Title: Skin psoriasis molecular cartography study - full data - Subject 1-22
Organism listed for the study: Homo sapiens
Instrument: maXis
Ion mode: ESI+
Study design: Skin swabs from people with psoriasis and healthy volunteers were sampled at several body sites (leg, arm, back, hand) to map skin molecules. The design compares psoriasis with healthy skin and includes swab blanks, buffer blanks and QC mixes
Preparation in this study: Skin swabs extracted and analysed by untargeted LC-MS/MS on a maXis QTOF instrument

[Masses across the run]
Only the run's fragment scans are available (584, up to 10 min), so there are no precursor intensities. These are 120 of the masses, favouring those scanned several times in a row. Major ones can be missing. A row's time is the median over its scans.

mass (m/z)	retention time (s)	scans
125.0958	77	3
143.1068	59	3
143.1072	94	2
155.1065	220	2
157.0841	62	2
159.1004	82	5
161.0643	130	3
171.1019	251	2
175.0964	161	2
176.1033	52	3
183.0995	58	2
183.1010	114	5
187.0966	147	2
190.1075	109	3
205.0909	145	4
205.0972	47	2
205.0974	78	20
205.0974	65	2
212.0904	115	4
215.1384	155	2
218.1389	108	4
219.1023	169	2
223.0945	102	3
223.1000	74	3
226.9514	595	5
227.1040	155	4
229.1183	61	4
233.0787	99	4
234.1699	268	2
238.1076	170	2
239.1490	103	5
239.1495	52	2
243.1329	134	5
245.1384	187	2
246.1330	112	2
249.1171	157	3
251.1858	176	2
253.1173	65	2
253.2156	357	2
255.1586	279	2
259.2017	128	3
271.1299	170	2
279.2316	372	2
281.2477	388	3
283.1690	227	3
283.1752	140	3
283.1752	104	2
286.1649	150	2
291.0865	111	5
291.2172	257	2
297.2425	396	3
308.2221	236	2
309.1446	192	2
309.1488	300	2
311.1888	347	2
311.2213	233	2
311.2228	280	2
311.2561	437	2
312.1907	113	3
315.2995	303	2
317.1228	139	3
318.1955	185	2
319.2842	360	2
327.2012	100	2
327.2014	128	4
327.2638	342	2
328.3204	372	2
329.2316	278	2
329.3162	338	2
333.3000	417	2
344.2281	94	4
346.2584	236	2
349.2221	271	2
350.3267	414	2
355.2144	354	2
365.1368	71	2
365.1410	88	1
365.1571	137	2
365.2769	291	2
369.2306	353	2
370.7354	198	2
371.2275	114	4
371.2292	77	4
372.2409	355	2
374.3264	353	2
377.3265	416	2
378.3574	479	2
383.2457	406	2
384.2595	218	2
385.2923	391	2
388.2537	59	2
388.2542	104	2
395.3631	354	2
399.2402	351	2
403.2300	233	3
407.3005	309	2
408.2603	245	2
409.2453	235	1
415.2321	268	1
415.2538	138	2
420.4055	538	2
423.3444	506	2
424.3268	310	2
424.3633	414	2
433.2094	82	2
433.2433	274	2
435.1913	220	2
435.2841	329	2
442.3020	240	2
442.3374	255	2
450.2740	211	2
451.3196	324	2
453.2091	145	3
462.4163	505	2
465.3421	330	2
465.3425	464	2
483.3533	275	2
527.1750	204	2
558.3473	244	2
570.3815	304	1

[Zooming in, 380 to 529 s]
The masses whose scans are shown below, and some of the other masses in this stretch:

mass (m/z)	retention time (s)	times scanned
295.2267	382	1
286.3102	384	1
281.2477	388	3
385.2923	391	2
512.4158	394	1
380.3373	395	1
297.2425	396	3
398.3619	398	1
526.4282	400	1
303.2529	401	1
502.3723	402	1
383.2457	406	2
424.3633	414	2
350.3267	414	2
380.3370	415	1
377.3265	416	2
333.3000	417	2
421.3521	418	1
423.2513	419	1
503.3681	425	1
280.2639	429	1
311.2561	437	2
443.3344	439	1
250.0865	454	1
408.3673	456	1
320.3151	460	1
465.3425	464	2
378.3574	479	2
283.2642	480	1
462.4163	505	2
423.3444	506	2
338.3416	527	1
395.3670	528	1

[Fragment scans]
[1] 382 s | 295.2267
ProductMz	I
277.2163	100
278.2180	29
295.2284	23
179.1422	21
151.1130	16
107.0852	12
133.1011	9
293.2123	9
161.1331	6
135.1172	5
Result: Likely formula C18H30O3 ([M+H]+, ion C18H31O3+). Confidence 0.93.
Peaks:
m/z 107.0852 C8H11+
m/z 133.1011 C10H13+
m/z 135.1172 C10H15+
m/z 161.1331 C12H17+
m/z 179.1422 C12H19O+
m/z 277.2163 C18H29O2+ (loss of H2O)
m/z 295.2284 C18H31O3+ precursor

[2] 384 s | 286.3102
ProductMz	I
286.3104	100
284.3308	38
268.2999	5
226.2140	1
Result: Ion formula probably C18H40NO+. This scan alone may not settle the call.

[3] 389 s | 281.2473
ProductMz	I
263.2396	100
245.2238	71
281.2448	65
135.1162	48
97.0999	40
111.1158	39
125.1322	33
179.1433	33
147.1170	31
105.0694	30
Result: Composition C18H33O2+; not identified further.

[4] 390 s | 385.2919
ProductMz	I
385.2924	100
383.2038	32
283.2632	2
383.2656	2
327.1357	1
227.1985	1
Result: Ion formula probably C20H42NaO5+. This ion alone may not settle the call.

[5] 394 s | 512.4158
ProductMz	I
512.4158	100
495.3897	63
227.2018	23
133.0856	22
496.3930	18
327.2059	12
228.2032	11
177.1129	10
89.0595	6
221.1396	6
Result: Ion formula probably C26H58NO8+. Confidence 0.58.
Peaks:
m/z 89.0595 C4H9O2+
m/z 133.0856 C6H13O3+
m/z 177.1129 C8H17O4+
m/z 221.1396 C10H21O5+
m/z 227.2018 C14H27O2+
m/z 495.3897 C26H55O8+ (loss of NH3)
m/z 512.4158 C26H58NO8+ precursor
Ranked candidates for C26H54O8 [M+NH4]+:
0.38 Dodecylheptaglycol, CCCCCCCCCCCCOCCOCCOCCOCCOCCOCCOCCO
0.62 other

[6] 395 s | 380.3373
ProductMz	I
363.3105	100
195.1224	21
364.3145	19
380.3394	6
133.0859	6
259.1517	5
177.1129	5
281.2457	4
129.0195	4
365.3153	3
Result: Likely 3,6,9,12-Tetraoxatetracosan-1-ol, CCCCCCCCCCCCOCCOCCOCCOCCO or a close isomer (C20H42O5, [M+NH4]+). This scan alone may not settle the call. Confidence 0.75.
Peaks:
m/z 195.1224 C8H19O5+
m/z 281.2457 C18H33O2+
m/z 363.3105 C20H43O5+ (loss of NH3)
m/z 380.3394 C20H46NO5+ precursor

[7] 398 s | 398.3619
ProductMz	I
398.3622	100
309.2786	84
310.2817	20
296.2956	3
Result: Composition C24H48NO3+; not identified further. This scan alone may not settle the call. Confidence 0.91.
Peaks:
m/z 309.2786 C20H37O2+ (loss of C4H11NO)
m/z 398.3622 C24H48NO3+ precursor

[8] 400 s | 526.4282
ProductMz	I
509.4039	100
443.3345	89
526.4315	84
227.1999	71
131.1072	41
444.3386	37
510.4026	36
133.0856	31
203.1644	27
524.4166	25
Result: Ion formula probably C27H60NO8+. This scan alone may not settle the call. Confidence 0.56.
Peaks:
m/z 131.1072 C7H15O2+
m/z 203.1644 C11H23O3+
m/z 227.1999 C14H27O2+
m/z 509.4039 C27H57O8+ (loss of NH3)
m/z 510.4026 C26H56NO8+ (loss of CH4)
m/z 526.4315 C27H60NO8+ precursor

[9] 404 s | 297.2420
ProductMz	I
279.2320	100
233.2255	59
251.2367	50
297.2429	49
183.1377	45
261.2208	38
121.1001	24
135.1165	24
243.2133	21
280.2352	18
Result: Composition C18H33O3+; not identified further. Confidence 1.00.
Peaks:
m/z 121.1001 C9H13+
m/z 135.1165 C10H15+
m/z 183.1377 C11H19O2+
m/z 233.2255 C17H29+ (loss of CH2O2 + H2O)
m/z 251.2367 C17H31O+ (loss of CH2O2)
m/z 261.2208 C18H29O+ (loss of 2 H2O)
m/z 279.2320 C18H31O2+ (loss of H2O)
m/z 297.2429 C18H33O3+ precursor

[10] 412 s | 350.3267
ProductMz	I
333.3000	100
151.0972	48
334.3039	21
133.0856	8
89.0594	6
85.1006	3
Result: Likely formula C19H40O4 ([M+NH4]+, ion C19H44NO4+). Confidence 0.99.
Peaks:
m/z 151.0972 C6H15O4+
m/z 333.3000 C19H41O4+ (loss of NH3)
Ranked candidates for C19H40O4 [M+NH4]+:
0.50 2-[2-(2-tridecoxyethoxy)ethoxy]ethanol, CCCCCCCCCCCCCOCCOCCOCCO
0.08 2-[2-[2-(11-methyldodecoxy)ethoxy]ethoxy]ethanol, CC(C)CCCCCCCCCCOCCOCCOCCO
0.42 other

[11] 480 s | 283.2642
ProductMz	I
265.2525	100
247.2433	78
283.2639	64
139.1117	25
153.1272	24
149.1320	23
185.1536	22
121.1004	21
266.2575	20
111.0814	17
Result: Composition C18H35O2+; not identified further. Confidence 1.00.
Peaks:
m/z 111.0814 C7H11O+
m/z 121.1004 C9H13+
m/z 139.1117 C9H15O+
m/z 149.1320 C11H17+
m/z 153.1272 C10H17O+
m/z 185.1536 C11H21O2+ (loss of C7H14)
m/z 247.2433 C18H31+ (loss of 2 H2O)
m/z 265.2525 C18H33O+ (loss of H2O)
m/z 283.2639 C18H35O2+ precursor

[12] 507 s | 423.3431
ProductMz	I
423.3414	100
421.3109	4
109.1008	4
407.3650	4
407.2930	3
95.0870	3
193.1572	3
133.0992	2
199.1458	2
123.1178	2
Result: Ion formula probably C24H48NaO4+. This ion alone may not settle the call.

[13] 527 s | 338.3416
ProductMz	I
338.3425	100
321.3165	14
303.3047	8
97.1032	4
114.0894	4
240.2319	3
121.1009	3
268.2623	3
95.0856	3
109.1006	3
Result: Likely formula C22H43NO ([M+H]+, ion C22H44NO+). Confidence 0.96.
Peaks:
m/z 95.0856 C7H11+
m/z 109.1006 C8H13+
m/z 121.1009 C9H13+
m/z 240.2319 C15H30NO+ (loss of C7H14)
m/z 268.2623 C17H34NO+ (loss of C5H10)
m/z 303.3047 C22H39+ (loss of H2O + NH3)
m/z 321.3165 C22H41O+ (loss of NH3)
m/z 338.3425 C22H44NO+ precursor

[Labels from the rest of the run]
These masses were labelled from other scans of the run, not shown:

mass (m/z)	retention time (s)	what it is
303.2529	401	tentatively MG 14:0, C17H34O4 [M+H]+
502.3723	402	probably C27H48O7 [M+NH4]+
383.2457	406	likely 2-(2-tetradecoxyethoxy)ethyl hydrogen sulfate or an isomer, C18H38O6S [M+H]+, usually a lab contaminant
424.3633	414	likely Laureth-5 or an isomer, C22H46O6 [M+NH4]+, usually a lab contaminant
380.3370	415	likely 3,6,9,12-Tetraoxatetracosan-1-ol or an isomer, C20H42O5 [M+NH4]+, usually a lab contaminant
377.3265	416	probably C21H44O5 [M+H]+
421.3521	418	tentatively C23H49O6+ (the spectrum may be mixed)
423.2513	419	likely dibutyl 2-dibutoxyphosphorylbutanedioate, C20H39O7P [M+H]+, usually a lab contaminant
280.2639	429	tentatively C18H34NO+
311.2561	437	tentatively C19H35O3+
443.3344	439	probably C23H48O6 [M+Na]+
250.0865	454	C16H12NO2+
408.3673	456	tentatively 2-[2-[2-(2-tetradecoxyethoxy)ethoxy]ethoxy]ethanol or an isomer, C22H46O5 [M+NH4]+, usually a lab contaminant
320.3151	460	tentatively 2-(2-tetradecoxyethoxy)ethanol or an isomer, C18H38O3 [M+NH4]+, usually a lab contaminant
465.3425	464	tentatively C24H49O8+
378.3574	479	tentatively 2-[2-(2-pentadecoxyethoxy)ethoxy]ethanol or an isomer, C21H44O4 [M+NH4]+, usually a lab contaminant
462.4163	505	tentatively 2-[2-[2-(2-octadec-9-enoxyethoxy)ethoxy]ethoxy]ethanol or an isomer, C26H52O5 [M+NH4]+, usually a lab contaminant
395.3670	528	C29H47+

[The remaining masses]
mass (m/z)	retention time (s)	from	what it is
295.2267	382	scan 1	probably C18H30O3 [M+H]+
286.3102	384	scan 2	tentatively C18H40NO+
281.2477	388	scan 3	probably C18H33O2+
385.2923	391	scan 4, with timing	probably [M+Na]+ of the molecule that gives 380.3373 (likely 3,6,9,12-Tetraoxatetracosan-1-ol or an isomer), usually a lab contaminant
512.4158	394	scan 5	tentatively C26H58NO8+
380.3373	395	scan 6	likely 3,6,9,12-Tetraoxatetracosan-1-ol or an isomer, C20H42O5 [M+NH4]+, usually a lab contaminant
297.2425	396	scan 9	C18H33O3+
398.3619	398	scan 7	probably C24H48NO3+
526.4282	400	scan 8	tentatively C27H60NO8+
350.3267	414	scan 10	probably C19H40O4 [M+NH4]+
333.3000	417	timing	probably [M+H]+ of the molecule that gives 350.3267 (C19H40O4)
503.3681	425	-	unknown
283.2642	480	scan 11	C18H35O2+
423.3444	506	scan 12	tentatively C24H48NaO4+
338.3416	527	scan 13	probably C22H43NO [M+H]+

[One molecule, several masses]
- At 395 s, 2 masses probably come from one molecule, likely 3,6,9,12-Tetraoxatetracosan-1-ol or an isomer (C20H42O5), usually a lab contaminant: 380.3373 [M+NH4]+ and 385.2923 [M+Na]+.
- At 414 s, 2 masses probably come from one molecule, C19H40O4: 350.3267 [M+NH4]+ and 333.3000 [M+H]+.